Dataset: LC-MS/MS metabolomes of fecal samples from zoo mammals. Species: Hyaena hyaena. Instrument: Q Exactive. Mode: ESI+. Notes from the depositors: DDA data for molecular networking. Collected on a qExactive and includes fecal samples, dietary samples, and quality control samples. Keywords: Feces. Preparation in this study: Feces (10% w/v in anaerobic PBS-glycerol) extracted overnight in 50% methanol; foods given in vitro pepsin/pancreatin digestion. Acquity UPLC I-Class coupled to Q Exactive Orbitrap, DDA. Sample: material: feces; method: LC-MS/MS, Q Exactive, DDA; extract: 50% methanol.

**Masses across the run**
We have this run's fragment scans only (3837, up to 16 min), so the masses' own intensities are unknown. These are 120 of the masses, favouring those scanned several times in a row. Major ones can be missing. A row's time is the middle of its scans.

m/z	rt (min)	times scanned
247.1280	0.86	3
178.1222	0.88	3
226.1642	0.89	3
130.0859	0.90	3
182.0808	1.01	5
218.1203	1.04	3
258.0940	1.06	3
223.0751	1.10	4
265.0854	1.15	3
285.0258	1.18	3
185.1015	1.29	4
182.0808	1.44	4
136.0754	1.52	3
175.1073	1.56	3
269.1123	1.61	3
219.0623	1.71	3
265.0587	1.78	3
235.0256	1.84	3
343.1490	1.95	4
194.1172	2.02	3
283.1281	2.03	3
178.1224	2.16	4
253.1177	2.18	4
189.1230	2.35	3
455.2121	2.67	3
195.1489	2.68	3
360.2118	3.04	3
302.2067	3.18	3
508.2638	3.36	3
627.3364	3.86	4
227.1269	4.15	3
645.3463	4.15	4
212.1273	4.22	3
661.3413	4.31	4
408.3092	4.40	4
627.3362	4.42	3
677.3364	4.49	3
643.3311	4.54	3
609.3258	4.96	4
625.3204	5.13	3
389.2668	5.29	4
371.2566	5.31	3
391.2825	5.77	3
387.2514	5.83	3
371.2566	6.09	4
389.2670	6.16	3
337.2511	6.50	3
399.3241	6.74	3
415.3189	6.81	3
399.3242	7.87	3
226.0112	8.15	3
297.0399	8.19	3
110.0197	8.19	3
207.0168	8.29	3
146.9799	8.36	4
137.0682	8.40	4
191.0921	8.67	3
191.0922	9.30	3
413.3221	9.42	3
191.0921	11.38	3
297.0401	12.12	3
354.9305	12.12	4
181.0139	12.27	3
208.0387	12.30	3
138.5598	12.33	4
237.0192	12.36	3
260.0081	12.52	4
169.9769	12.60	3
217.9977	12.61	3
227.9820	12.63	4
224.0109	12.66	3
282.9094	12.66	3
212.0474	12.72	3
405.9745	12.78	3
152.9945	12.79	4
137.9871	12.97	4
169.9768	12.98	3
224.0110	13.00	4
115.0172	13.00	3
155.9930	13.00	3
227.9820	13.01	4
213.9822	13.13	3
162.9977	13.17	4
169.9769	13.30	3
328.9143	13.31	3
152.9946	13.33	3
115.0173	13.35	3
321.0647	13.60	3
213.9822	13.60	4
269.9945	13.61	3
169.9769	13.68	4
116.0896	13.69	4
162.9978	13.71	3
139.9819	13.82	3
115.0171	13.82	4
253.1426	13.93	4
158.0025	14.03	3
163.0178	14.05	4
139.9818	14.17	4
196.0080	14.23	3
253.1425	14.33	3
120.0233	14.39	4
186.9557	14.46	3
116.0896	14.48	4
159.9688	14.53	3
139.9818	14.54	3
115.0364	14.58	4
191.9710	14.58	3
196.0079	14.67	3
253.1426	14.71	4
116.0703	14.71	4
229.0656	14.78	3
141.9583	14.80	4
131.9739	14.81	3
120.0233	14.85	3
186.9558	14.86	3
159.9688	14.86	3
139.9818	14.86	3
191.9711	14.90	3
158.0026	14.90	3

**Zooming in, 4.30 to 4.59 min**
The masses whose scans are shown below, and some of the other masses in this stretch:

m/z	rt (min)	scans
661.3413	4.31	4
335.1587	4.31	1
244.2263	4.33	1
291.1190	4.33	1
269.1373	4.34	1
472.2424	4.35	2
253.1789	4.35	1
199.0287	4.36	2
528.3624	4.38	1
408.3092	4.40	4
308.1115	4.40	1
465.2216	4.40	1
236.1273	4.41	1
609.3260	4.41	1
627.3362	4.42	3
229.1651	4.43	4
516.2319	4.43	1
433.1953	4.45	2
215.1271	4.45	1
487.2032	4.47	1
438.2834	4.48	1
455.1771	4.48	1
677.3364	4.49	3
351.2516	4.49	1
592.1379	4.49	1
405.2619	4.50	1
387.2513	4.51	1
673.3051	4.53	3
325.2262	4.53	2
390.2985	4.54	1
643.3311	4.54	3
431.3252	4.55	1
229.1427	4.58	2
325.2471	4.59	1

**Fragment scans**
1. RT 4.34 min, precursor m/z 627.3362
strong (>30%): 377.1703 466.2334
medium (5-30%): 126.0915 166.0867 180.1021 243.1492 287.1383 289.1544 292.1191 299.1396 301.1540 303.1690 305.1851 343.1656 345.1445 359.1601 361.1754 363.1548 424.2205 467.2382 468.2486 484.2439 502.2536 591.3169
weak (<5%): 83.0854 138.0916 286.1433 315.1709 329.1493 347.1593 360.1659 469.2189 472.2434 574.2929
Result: Ion C33H47N4O8+, likely [M+H]+ of C33H46N4O8; structure open. Likely class: Tetrapyrroles and derivatives.
Peak formulas, by exact mass: 591.3169 = C33H43N4O6+; 502.2536 = C26H36N3O7+; 484.2439 = C26H34N3O6+; 468.2486 = C26H34N3O5+; 466.2334 = C26H32N3O5+; 377.1703 = C19H25N2O6+; 363.1548 = C18H23N2O6+; 361.1754 = C19H25N2O5+; 359.1601 = C19H23N2O5+; 345.1445 = C18H21N2O5+; 343.1656 = C19H23N2O4+; 305.1851 = C17H25N2O3+; 301.1540 = C17H21N2O3+; 299.1396 = C17H19N2O3+; 289.1544 = C16H21N2O3+; 287.1383 = C16H19N2O3+; 243.1492 = C15H19N2O+; 180.1021 = C10H14NO2+; 166.0867 = C9H12NO2+; 126.0915 = C7H12NO+

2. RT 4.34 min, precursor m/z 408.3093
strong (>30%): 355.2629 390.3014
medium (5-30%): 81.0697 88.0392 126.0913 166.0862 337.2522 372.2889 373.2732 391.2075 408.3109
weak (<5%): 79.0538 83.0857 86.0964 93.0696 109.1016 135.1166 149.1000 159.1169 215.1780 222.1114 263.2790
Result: The ion is C24H42NO4+. Likely class: Steroids and steroid derivatives.
Peak formulas, by exact mass: 408.3109 = C24H42NO4+ precursor; 390.3014 = C24H40NO3+; 373.2732 = C24H37O3+; 372.2889 = C24H38NO2+; 355.2629 = C24H35O2+; 337.2522 = C24H33O+; 166.0862 = C9H12NO2+; 159.1169 = C12H15+; 135.1166 = C10H15+; 126.0913 = C7H12NO+; 109.1016 = C8H13+; 88.0392 = C3H6NO2+; 83.0857 = C6H11+; 81.0697 = C6H9+
Candidates, with the chance of each: 11% 12alpha-hydroxy-3-oxo-5beta-cholan-24-oate, CC(CCC(=O)O)C1CCC2C3CCC4CC(=O)CCC4(C)C3CC(O)C12C as [M+NH4]+; 8% CC(CCC(=O)O)C1CCC2C3C(O)CC4CC(N)CCC4(C)C3CC(O)C12C as [M+H]+; 7% 7alpha-hydroxy-3-oxo-5beta-cholan-24-oate, CC(CCC(=O)O)C1CCC2C3C(O)CC4CC(=O)CCC4(C)C3CCC12C as [M+NH4]+; 6% CC(CCC(=O)O)C1CCC2C3CCC4CC(N)(O)CCC4(C)C3CC(O)C12C as [M+H]+; 68% other

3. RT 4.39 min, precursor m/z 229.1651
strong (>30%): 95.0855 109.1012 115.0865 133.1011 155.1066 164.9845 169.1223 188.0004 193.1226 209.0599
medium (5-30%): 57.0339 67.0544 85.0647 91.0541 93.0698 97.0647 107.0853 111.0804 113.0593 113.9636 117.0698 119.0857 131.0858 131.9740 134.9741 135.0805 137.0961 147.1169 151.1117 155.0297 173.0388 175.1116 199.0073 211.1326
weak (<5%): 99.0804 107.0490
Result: The ion is C10H21N4O2+. This scan alone may not settle the call.

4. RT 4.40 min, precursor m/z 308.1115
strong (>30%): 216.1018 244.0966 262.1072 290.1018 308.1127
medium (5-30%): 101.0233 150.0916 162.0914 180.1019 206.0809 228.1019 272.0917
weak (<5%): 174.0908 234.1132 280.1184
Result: The ion is C15H18NO6+.
Peak formulas, by exact mass: 308.1127 = C15H18NO6+ precursor; 290.1018 = C15H16NO5+; 272.0917 = C15H14NO4+; 262.1072 = C14H16NO4+; 244.0966 = C14H14NO3+; 228.1019 = C14H14NO2+; 216.1018 = C13H14NO2+; 206.0809 = C11H12NO3+; 180.1019 = C10H14NO2+; 174.0908 = C11H12NO+; 162.0914 = C10H12NO+; 150.0916 = C9H12NO+; 101.0233 = C4H5O3+

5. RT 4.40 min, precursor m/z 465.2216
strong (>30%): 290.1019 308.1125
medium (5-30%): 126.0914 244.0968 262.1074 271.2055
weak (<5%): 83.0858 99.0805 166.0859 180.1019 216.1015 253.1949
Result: Tentative formulas, best first: C23H33N2O8+, score 0.68. Under C23H33N2O8+: assigned product ions: 308.1125 C15H18NO6+, 290.1019 C15H16NO5+, 271.2055 C19H27O+, 262.1074 C14H16NO4+, 253.1949 C19H25+, 244.0968 C14H14NO3+, 180.1019 C10H14NO2+, 126.0914 C7H12NO+, 99.0805 C6H11O+.

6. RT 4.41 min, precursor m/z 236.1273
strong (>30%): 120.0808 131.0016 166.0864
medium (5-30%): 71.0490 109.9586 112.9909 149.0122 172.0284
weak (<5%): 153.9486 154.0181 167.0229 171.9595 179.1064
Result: Best ion formula, uncertain: C13H18NO3+. This scan alone may not settle the call.
Peak formulas, by exact mass: 166.0864 = C9H12NO2+; 120.0808 = C8H10N+; 71.0490 = C4H7O+

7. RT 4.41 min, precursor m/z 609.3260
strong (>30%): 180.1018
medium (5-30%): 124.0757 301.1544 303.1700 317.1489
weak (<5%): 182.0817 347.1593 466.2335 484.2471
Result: Ion C33H45N4O7+, likely [M+H]+ of C33H44N4O7; structure open. Likely class: Tetrapyrroles and derivatives.
Peak formulas, by exact mass: 466.2335 = C26H32N3O5+; 347.1593 = C18H23N2O5+; 317.1489 = C17H21N2O4+; 303.1700 = C17H23N2O3+; 301.1544 = C17H21N2O3+; 180.1018 = C10H14NO2+; 124.0757 = C7H10NO+

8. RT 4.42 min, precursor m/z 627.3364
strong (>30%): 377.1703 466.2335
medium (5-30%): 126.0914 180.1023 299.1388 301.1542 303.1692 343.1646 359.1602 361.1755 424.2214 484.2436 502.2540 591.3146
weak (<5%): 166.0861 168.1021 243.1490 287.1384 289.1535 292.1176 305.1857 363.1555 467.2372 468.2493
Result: Ion C33H47N4O8+, likely [M+H]+ of C33H46N4O8; structure open. Likely class: Tetrapyrroles and derivatives.
Peak formulas, by exact mass: 502.2540 = C26H36N3O7+; 484.2436 = C26H34N3O6+; 466.2335 = C26H32N3O5+; 424.2214 = C24H30N3O4+; 377.1703 = C19H25N2O6+; 363.1555 = C18H23N2O6+; 361.1755 = C19H25N2O5+; 359.1602 = C19H23N2O5+; 343.1646 = C19H23N2O4+; 303.1692 = C17H23N2O3+; 301.1542 = C17H21N2O3+; 299.1388 = C17H19N2O3+; 289.1535 = C16H21N2O3+; 180.1023 = C10H14NO2+; 126.0914 = C7H12NO+

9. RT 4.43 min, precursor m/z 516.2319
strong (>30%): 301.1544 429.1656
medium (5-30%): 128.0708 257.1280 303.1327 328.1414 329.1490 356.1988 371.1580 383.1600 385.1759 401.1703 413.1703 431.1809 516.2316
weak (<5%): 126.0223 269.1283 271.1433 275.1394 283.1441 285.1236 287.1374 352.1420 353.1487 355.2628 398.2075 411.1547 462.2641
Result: Tentative formulas, best first: C26H34N3O8+, score 0.32. Low-mass fragments fit 128.0708 C6H10NO2+.

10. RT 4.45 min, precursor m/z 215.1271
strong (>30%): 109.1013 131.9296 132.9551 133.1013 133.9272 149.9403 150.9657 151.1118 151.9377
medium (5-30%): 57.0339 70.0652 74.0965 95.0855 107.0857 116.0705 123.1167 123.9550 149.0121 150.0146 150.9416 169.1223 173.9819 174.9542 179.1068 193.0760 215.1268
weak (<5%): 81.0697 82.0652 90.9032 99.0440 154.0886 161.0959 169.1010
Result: Best ion formula, uncertain: C11H19O4+. Much of the strong signal is not assigned to this ion.

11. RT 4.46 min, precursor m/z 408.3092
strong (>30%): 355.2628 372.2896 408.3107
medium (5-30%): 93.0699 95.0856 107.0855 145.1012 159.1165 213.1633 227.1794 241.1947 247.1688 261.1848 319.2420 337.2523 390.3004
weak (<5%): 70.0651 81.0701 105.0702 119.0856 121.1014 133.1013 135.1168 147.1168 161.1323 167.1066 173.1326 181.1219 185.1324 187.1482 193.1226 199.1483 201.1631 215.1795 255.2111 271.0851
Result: The ion is C24H42NO4+. Likely class: Steroids and steroid derivatives. This scan alone may not settle the call.
Peak formulas, by exact mass: 408.3107 = C24H42NO4+ precursor; 390.3004 = C24H40NO3+; 372.2896 = C24H38NO2+; 355.2628 = C24H35O2+; 337.2523 = C24H33O+; 319.2420 = C24H31+; 261.1848 = C17H25O2+; 247.1688 = C16H23O2+; 215.1795 = C16H23+; 213.1633 = C16H21+; 201.1631 = C15H21+; 199.1483 = C15H19+; 181.1219 = C11H17O2+; 167.1066 = C10H15O2+; 161.1323 = C12H17+; 159.1165 = C12H15+; 147.1168 = C11H15+; 145.1012 = C11H13+; 135.1168 = C10H15+; 133.1013 = C10H13+; 121.1014 = C9H13+; 119.0856 = C9H11+; 107.0855 = C8H11+; 105.0702 = C8H9+; 95.0856 = C7H11+; 93.0699 = C7H9+

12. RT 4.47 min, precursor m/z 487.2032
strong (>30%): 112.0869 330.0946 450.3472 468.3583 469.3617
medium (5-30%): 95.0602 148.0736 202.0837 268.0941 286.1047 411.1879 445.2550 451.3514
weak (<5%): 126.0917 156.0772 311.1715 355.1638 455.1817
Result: Low-mass fragments fit 112.0869 C5H10N3+, 95.0602 C5H7N2+.

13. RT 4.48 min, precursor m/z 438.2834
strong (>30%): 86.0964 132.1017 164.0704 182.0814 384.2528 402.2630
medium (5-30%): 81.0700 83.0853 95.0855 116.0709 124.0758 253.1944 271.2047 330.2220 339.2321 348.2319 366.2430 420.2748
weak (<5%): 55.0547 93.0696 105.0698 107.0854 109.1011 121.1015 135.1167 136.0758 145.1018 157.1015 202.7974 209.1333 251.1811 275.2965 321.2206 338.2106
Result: The ion is C24H40NO6+.
Peak formulas, by exact mass: 420.2748 = C24H38NO5+; 402.2630 = C24H36NO4+; 384.2528 = C24H34NO3+; 366.2430 = C24H32NO2+; 348.2319 = C24H30NO+; 339.2321 = C23H31O2+; 321.2206 = C23H29O+; 271.2047 = C19H27O+; 209.1333 = C16H17+; 182.0814 = C9H12NO3+; 164.0704 = C9H10NO2+; 145.1018 = C11H13+; 136.0758 = C8H10NO+; 135.1167 = C10H15+; 132.1017 = C6H14NO2+; 124.0758 = C7H10NO+; 116.0709 = C5H10NO2+; 95.0855 = C7H11+; 86.0964 = C5H12N+; 83.0853 = C6H11+; 81.0700 = C6H9+; 55.0547 = C4H7+

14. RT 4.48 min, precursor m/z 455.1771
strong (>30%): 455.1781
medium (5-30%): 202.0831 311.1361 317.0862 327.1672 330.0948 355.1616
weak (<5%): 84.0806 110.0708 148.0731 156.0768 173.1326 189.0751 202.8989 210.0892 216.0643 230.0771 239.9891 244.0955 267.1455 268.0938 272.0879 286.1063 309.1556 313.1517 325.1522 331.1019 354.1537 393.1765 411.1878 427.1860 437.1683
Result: Ion C22H28N2NaO7+, likely [M+Na]+ of C22H28N2O7; structure open.
Peak formulas, by exact mass: 455.1781 = C22H28N2NaO7+ precursor; 437.1683 = C22H26N2NaO6+; 411.1878 = C21H28N2NaO5+; 355.1616 = C18H24N2NaO4+; 354.1537 = C17H24NO7+; 330.0948 = C15H17NNaO6+; 327.1672 = C17H24N2NaO3+; 325.1522 = C17H22N2NaO3+; 317.0862 = C14H16NNaO6+•; 313.1517 = C16H22N2NaO3+; 311.1361 = C16H20N2NaO3+; 268.0938 = C14H15NNaO3+; 202.0831 = C10H13NNaO2+; 189.0751 = C8H13O5+

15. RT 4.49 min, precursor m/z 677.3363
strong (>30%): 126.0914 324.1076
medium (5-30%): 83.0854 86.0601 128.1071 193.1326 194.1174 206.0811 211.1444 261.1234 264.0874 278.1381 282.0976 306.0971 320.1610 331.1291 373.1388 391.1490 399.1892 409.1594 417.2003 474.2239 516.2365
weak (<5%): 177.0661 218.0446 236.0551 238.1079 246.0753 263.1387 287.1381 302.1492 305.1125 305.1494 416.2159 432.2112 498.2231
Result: Tentative formulas, best first: C33H49N4O11+, score 0.09. Low-mass fragments fit 128.1071 C7H14NO+, 126.0914 C7H12NO+, 86.0601 C4H8NO+, 83.0854 C6H11+.

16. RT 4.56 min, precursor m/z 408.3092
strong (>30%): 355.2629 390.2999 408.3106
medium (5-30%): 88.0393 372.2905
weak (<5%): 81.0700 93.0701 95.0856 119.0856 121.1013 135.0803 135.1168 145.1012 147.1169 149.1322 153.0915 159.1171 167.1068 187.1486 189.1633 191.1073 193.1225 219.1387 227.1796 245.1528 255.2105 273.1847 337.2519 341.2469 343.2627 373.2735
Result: Ion C24H42NO4+, likely [M+H]+ of C24H41NO4; structure open. Likely class: Steroids and steroid derivatives.
Peak formulas, by exact mass: 408.3106 = C24H42NO4+ precursor; 390.2999 = C24H40NO3+; 372.2905 = C24H38NO2+; 355.2629 = C24H35O2+; 343.2627 = C23H35O2+; 341.2469 = C23H33O2+; 337.2519 = C24H33O+; 219.1387 = C14H19O2+; 193.1225 = C12H17O2+; 187.1486 = C14H19+; 159.1171 = C12H15+; 153.0915 = C9H13O2+; 135.1168 = C10H15+; 135.0803 = C9H11O+; 121.1013 = C9H13+; 88.0393 = C3H6NO2+; 81.0700 = C6H9+
Candidates for C24H41NO4 [M+H]+, with the chance of each: 19% CC(CCC(=O)O)C1CCC2C3CC(N)C4(O)CC(O)CCC4(C)C3CCC12C; 7% CC(CCC(=O)O)C1CCC2C3C(N)C(O)C4CC(O)CCC4(C)C3CCC12C (in silico); 4% CC(CCC(=O)O)C1CCC2C3C(O)CC4CC(O)CCC4(C)C3(N)CCC12C; 70% other

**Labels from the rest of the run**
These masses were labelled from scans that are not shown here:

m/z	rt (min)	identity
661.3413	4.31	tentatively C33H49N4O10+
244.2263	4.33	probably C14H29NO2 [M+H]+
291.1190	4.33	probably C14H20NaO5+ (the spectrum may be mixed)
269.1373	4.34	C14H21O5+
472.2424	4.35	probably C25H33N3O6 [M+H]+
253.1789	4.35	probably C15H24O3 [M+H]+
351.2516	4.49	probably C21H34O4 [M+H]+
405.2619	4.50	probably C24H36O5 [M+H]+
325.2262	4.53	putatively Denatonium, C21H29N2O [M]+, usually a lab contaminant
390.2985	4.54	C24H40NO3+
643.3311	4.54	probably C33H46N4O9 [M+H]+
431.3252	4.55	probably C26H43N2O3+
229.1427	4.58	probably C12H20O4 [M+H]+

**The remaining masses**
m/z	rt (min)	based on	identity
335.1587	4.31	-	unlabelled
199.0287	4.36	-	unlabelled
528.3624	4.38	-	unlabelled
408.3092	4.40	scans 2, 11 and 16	probably C24H41NO4 [M+H]+
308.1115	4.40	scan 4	C15H18NO6+
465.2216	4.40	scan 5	unlabelled
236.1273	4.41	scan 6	tentatively C13H18NO3+
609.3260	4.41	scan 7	probably C33H44N4O7 [M+H]+
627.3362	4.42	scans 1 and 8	probably C33H46N4O8 [M+H]+
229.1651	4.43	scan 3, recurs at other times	probably C10H21N4O2+ (perhaps background, or a peak's tail)
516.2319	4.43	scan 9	unlabelled
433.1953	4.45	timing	probably [M+H]+ of the molecule that gives 455.1771 (C22H28N2O7)
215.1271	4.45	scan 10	tentatively C11H19O4+ (the spectrum may be mixed)
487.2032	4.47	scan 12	unlabelled
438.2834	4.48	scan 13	C24H40NO6+
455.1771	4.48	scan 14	probably C22H28N2O7 [M+Na]+
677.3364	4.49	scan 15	unlabelled
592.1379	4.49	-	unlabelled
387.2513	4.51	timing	probably [M+H-H2O]+ of the molecule that gives 405.2619 (C24H36O5)
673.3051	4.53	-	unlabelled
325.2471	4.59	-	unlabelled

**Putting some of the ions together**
- At 4.48 min, 2 masses probably come from one molecule, C22H28N2O7: 455.1771 [M+Na]+ and 433.1953 [M+H]+.
- At 4.50 min, 2 masses probably come from one molecule, C24H36O5: 405.2619 [M+H]+ and 387.2513 [M+H-H2O]+.